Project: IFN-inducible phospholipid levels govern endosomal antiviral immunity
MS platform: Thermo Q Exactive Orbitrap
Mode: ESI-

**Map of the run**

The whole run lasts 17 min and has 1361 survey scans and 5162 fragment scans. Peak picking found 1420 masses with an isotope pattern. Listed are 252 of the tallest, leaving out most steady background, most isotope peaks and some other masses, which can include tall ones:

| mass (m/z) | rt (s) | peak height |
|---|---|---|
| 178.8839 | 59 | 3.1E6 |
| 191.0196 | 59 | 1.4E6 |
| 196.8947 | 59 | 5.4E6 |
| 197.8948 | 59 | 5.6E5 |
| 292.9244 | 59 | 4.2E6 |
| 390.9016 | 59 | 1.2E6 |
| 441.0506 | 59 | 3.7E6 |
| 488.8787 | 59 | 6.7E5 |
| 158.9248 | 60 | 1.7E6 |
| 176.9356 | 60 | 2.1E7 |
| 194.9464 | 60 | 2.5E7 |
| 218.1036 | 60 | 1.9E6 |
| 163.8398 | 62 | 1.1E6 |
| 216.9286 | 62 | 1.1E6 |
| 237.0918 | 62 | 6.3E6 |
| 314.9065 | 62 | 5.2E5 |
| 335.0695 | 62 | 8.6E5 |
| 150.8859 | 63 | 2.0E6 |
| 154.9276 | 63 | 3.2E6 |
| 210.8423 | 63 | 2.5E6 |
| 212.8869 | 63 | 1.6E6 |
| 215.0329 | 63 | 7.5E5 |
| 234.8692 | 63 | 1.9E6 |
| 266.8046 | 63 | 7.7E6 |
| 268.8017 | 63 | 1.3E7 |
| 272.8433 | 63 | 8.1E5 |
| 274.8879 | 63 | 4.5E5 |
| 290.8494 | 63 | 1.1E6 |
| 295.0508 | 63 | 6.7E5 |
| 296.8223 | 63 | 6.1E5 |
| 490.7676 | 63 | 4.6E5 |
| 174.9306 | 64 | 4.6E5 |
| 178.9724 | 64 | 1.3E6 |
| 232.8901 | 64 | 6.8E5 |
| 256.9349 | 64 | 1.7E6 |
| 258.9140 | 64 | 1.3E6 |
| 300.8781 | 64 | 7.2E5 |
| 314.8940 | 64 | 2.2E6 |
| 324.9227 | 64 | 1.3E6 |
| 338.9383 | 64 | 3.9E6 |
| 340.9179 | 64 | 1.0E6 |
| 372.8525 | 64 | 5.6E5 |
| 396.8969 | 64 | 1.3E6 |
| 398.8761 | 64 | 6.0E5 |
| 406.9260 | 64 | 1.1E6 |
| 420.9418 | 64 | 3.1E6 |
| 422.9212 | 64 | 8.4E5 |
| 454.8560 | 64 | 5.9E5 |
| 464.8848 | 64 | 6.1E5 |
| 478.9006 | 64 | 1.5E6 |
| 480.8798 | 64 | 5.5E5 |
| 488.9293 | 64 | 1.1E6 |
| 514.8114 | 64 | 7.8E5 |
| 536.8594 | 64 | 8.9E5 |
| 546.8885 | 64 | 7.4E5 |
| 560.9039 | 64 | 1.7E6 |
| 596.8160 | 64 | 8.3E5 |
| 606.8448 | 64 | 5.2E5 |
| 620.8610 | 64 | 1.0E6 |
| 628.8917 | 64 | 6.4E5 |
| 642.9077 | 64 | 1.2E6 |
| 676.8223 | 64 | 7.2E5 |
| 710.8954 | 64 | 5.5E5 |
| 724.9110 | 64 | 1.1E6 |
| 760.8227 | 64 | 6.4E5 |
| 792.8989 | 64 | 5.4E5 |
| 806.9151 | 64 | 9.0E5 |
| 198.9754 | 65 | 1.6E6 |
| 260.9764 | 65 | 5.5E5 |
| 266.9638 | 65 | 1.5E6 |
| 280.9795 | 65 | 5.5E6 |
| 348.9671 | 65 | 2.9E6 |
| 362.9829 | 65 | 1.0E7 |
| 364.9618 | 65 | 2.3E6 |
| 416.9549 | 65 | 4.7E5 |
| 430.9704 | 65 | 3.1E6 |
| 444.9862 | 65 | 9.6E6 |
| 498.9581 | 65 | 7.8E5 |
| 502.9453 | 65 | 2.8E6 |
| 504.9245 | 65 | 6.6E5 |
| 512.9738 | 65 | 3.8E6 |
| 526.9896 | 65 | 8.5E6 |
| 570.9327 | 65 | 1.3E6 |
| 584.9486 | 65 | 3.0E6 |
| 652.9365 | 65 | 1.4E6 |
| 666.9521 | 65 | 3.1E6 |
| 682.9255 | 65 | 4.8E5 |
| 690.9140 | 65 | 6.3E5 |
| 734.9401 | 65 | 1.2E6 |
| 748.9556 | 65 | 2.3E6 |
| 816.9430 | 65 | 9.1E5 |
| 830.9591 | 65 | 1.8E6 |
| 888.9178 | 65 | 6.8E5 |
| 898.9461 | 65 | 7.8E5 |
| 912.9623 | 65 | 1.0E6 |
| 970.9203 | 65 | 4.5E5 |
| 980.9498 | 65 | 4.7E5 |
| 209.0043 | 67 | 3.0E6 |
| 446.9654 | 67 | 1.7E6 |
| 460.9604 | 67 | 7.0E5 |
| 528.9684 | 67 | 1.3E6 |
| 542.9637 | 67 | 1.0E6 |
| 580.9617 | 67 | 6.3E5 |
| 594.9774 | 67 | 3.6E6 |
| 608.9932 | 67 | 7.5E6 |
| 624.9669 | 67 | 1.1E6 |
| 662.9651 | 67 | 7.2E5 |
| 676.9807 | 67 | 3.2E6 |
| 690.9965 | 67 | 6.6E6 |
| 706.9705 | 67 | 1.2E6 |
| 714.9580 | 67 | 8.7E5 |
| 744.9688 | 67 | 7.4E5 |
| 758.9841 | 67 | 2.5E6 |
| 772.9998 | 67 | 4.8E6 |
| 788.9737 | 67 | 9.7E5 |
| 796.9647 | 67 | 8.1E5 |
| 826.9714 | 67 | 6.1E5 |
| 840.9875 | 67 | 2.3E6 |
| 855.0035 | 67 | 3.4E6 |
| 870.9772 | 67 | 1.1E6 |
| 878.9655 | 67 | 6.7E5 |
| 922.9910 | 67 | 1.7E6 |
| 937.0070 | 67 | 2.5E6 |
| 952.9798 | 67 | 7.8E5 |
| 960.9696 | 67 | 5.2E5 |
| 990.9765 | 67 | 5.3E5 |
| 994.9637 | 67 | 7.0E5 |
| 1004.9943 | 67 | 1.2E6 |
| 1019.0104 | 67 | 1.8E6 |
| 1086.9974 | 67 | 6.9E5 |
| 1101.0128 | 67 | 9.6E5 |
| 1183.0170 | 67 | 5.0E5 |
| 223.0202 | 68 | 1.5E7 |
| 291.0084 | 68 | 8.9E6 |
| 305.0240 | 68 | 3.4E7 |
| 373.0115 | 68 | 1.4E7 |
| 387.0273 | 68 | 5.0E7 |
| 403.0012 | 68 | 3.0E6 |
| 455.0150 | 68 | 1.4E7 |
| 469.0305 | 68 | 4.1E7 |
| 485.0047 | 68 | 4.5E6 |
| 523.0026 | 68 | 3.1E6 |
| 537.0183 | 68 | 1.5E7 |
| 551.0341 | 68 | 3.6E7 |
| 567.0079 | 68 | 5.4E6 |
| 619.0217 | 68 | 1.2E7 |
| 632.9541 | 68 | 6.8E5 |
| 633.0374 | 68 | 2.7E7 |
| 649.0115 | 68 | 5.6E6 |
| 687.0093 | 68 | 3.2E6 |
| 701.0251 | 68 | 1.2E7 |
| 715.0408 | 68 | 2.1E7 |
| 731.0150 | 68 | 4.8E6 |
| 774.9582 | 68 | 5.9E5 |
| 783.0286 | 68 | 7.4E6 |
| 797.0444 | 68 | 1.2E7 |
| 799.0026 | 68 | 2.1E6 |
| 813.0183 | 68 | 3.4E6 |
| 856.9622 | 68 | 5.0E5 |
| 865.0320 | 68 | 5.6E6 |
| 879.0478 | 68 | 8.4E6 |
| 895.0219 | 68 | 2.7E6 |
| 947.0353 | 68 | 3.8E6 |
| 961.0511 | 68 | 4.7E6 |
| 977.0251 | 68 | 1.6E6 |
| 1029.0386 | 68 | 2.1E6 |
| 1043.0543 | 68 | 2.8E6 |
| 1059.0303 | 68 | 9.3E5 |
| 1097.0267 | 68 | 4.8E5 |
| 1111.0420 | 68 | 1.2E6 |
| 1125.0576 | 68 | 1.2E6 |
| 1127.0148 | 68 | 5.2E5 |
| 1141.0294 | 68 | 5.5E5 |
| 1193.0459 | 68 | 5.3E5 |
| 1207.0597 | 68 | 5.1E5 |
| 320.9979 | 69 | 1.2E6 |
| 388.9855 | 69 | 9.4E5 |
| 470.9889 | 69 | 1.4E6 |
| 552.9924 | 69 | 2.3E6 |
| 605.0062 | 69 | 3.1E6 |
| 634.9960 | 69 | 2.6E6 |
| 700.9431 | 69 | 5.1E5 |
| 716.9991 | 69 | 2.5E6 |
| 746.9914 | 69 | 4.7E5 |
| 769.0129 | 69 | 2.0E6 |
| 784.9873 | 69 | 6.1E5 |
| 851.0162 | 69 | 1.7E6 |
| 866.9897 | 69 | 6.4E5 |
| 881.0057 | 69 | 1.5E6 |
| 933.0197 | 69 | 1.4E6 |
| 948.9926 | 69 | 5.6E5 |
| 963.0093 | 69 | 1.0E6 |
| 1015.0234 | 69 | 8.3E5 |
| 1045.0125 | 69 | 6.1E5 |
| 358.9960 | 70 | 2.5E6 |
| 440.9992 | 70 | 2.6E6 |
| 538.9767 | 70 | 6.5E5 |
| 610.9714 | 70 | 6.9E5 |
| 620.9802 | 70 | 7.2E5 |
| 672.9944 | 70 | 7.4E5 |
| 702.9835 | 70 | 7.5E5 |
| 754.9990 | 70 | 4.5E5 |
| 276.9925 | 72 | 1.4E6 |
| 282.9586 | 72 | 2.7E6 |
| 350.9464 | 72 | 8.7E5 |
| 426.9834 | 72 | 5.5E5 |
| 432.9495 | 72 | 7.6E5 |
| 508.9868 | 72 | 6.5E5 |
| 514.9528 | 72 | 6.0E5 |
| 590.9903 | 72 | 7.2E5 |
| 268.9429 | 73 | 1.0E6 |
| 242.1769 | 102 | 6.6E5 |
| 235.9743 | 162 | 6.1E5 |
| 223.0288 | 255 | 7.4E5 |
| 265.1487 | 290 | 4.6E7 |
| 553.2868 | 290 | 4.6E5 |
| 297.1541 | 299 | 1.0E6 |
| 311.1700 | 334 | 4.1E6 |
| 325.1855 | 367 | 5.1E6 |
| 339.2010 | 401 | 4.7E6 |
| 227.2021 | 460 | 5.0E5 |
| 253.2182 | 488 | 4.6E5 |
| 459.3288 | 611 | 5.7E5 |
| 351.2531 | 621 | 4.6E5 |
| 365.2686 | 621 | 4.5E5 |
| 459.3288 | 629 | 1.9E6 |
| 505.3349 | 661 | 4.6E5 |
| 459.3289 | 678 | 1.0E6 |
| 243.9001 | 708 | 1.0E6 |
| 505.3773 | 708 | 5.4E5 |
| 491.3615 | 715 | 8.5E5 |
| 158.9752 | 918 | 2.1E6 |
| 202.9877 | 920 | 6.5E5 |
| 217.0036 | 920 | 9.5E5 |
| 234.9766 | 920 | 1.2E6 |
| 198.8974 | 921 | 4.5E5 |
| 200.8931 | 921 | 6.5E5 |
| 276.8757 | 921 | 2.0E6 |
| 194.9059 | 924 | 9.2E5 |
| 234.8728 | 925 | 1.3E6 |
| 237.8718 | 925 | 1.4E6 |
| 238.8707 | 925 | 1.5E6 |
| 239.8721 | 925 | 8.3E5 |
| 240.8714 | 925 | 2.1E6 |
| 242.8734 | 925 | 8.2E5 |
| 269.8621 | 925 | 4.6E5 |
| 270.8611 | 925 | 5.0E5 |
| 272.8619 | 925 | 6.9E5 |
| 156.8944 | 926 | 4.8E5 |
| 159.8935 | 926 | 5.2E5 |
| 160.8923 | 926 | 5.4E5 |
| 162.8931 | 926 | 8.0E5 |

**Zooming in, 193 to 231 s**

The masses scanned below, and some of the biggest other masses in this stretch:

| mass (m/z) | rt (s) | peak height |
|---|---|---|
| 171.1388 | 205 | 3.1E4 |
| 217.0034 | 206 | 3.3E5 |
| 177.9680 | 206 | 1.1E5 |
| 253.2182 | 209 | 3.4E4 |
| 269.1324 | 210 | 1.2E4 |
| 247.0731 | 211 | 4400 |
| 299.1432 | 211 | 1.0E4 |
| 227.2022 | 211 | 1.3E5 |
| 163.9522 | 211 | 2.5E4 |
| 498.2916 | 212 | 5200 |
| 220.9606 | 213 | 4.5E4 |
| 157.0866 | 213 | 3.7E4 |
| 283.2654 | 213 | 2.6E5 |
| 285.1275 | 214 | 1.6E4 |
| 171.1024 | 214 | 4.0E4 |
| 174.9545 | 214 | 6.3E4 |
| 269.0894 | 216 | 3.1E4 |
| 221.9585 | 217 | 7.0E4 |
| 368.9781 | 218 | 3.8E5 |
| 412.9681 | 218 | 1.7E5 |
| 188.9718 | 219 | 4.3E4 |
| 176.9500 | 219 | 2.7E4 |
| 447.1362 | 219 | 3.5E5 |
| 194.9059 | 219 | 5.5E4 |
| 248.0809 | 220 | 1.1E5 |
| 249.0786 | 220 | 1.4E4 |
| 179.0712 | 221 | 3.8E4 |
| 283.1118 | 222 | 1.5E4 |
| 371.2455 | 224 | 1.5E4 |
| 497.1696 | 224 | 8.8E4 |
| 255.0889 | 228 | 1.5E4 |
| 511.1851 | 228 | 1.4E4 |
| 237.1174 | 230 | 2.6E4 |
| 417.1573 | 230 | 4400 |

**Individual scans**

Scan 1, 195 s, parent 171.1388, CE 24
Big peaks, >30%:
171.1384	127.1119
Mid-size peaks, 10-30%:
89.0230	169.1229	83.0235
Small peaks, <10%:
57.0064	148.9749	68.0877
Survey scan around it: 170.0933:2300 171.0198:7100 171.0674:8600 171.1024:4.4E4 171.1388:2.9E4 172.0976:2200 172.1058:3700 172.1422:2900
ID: Composition C10H19O2-; not identified further. A better scan would help confirm this. The spectrum may be mixed.

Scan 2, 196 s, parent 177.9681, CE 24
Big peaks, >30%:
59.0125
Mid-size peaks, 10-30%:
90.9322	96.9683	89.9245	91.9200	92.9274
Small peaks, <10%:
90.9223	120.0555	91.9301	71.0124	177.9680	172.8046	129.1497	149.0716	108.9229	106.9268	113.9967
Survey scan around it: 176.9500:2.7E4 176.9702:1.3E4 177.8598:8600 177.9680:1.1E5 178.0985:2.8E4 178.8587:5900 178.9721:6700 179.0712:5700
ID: Likely inorganic or metal-containing ion.

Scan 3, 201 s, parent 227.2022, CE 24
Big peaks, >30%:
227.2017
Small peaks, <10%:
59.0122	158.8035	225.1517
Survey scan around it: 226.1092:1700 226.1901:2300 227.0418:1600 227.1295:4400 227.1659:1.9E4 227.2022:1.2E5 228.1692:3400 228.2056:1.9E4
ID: Ion formula probably C14H27O2-.

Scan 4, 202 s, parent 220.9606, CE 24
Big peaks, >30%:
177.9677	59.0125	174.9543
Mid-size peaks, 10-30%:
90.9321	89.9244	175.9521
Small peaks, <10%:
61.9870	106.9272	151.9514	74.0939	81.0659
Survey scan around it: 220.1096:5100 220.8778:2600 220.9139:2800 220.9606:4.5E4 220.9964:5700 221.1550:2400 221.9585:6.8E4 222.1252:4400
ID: Likely inorganic or metal-containing ion.

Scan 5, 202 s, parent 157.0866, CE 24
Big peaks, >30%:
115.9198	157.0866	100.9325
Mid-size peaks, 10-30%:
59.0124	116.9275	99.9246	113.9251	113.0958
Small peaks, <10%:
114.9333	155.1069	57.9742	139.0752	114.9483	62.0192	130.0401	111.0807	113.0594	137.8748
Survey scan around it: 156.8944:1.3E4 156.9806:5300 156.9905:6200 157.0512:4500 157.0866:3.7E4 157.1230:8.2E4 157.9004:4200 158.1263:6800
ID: No confident match or formula. The spectrum may be mixed.

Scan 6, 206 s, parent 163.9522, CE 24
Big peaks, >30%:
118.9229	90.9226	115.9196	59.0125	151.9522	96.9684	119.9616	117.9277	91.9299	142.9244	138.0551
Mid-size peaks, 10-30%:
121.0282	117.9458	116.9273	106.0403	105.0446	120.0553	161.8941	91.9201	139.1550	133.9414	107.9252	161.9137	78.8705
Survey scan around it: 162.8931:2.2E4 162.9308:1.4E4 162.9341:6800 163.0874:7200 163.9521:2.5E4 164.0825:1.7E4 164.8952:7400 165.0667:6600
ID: Likely inorganic or metal-containing ion. The spectrum may be mixed.

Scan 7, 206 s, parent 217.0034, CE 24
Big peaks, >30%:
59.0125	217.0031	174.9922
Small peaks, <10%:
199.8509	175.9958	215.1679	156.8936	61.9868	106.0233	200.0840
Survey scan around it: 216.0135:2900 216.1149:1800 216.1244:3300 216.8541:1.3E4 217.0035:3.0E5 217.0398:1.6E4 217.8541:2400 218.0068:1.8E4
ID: Formula candidates: C4H11O6P2-, score 0.66. The first would be C4H12O6P2 as [M-H]-. Assuming C4H11O6P2-: assigned product ions: 174.9922 C2H9O5P2-, 59.0125 C2H3O2-. Mass differences fit C2H2O to 174.9922.

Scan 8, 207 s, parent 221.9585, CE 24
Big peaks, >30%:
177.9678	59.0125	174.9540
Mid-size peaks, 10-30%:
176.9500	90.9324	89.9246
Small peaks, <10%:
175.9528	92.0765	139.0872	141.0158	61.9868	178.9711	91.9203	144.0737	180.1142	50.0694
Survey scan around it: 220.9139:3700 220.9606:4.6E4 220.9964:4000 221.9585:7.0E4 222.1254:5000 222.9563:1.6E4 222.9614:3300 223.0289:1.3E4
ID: Likely inorganic or metal-containing ion.

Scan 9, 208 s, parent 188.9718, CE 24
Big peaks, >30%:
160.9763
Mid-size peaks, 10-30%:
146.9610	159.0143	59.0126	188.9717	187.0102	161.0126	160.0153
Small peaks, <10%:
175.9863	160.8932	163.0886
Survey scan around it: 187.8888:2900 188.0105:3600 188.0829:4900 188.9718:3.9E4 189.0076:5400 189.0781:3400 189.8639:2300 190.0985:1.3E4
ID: Mass differences fit CO to 160.9763, C2H2O to 146.9610.

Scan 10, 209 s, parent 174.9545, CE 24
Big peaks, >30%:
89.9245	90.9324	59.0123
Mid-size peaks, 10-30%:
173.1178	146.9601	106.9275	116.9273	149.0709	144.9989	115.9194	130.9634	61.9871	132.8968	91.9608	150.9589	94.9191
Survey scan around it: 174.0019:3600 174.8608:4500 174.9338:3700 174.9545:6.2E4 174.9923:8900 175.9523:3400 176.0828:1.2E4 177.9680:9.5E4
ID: Likely inorganic or metal-containing ion.

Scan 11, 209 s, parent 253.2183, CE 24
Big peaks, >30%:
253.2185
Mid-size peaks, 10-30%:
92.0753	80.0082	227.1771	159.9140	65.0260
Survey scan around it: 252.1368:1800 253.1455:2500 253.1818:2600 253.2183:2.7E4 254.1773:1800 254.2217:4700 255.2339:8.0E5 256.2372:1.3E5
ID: Ion formula probably C16H29O2-.

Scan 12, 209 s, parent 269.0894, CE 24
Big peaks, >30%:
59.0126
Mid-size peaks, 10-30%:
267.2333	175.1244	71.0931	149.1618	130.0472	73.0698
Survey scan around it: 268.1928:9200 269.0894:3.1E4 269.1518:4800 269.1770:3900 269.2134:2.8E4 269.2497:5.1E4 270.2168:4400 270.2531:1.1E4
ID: Formula candidates: C9H17O9-, score 0.08. The spectrum may be mixed.

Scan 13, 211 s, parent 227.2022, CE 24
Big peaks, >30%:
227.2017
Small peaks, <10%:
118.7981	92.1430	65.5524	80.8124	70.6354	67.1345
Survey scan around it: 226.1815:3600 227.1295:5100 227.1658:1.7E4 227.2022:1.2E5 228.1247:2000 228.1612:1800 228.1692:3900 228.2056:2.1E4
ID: Ion formula probably C14H27O2-. A better scan would help confirm this.

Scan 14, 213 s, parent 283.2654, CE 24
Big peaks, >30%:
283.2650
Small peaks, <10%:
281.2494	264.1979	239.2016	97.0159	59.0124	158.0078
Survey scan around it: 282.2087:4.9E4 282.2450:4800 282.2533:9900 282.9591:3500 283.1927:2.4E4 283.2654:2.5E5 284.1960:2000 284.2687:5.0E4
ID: Likely formula C18H36O2 ([M-H]-, ion C18H35O2-).

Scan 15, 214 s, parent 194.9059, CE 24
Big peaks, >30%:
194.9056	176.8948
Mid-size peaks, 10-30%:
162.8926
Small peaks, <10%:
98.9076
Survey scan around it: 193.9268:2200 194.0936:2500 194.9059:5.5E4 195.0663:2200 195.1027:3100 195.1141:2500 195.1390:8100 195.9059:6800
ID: Likely inorganic or metal-containing ion. A better scan would help confirm this.

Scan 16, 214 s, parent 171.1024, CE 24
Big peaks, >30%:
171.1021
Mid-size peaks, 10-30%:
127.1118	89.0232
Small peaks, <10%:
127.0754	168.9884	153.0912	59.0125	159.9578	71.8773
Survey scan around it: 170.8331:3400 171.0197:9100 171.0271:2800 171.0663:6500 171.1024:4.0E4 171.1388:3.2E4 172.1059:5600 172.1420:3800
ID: Ion formula probably C9H15O3-. A better scan would help confirm this. The spectrum may be mixed.
Fragment ions:
  171.1021 C9H15O3- precursor
  153.0912 C9H13O2- (H2O lost)
  127.1118 C8H15O- (CO2 lost)
  127.0754 C7H11O2- (C2H4O lost)
  89.0232 C3H5O3- (C6H10 lost)
  59.0125 C2H3O2-

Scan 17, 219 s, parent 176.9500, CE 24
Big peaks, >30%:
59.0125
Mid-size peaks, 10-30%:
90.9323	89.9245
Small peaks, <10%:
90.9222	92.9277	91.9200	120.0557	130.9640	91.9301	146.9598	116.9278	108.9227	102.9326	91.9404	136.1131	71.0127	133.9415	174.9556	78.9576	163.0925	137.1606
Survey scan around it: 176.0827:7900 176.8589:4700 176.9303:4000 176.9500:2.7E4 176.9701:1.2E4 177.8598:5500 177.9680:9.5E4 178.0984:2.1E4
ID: Likely inorganic or metal-containing ion. The spectrum may be mixed.

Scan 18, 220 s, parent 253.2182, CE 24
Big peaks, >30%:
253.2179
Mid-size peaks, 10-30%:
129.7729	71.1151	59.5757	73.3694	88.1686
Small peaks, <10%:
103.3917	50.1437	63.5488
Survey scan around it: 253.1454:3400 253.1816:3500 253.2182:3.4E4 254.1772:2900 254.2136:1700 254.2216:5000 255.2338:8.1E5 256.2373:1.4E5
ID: Ion formula probably C16H29O2-. A better scan would help confirm this.

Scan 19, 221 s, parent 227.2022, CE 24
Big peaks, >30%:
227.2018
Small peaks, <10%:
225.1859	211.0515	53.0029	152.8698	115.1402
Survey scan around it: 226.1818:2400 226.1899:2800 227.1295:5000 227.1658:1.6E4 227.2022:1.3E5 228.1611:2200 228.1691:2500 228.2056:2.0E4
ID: Ion formula probably C14H27O2-.

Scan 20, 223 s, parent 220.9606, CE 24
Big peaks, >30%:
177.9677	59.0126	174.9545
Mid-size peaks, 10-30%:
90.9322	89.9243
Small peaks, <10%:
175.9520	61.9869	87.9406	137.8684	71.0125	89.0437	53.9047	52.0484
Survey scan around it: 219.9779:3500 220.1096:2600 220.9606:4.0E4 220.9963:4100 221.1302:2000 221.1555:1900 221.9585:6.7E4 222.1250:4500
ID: Likely inorganic or metal-containing ion.

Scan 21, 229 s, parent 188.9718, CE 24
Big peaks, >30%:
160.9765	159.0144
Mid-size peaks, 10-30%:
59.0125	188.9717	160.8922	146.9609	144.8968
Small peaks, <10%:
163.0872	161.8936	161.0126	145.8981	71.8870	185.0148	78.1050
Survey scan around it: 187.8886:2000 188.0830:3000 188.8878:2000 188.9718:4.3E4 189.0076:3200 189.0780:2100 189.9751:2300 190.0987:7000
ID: Mass differences fit CO to 160.9765, C2H2O to 146.9609.

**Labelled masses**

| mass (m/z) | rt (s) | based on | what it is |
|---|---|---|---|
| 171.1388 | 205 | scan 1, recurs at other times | probably C10H19O2- (the spectrum may be mixed) (perhaps background, or a peak's tail) |
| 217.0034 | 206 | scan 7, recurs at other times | unknown (perhaps background, or a peak's tail) |
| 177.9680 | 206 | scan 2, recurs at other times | probably an inorganic or metal-containing ion (perhaps background, or a peak's tail) |
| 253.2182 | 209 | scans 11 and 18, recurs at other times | tentatively C16H29O2- (perhaps background, or a peak's tail) |
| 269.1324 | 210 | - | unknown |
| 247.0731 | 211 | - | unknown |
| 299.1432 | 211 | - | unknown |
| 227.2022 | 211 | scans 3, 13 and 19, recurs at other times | tentatively C14H27O2- (perhaps background, or a peak's tail) |
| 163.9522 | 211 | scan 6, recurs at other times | probably an inorganic or metal-containing ion (perhaps background, or a peak's tail) |
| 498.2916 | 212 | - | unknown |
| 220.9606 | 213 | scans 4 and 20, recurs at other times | probably an inorganic or metal-containing ion (perhaps background, or a peak's tail) |
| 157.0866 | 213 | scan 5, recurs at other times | unknown (perhaps background, or a peak's tail) |
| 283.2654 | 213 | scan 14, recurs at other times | probably C18H36O2 [M-H]- (perhaps background, or a peak's tail) |
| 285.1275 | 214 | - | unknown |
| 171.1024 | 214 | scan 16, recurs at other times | tentatively C9H15O3- (the spectrum may be mixed) (perhaps background, or a peak's tail) |
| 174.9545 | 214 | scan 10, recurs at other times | probably an inorganic or metal-containing ion (perhaps background, or a peak's tail) |
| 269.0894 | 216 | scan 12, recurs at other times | unknown (perhaps background, or a peak's tail) |
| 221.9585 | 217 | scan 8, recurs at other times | probably an inorganic or metal-containing ion (perhaps background, or a peak's tail) |
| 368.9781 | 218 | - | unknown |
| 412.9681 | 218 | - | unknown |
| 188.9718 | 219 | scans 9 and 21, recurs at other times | unknown (perhaps background, or a peak's tail) |
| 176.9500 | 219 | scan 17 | probably an inorganic or metal-containing ion |
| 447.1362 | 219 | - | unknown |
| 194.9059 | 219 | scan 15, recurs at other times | probably an inorganic or metal-containing ion (perhaps background, or a peak's tail) |
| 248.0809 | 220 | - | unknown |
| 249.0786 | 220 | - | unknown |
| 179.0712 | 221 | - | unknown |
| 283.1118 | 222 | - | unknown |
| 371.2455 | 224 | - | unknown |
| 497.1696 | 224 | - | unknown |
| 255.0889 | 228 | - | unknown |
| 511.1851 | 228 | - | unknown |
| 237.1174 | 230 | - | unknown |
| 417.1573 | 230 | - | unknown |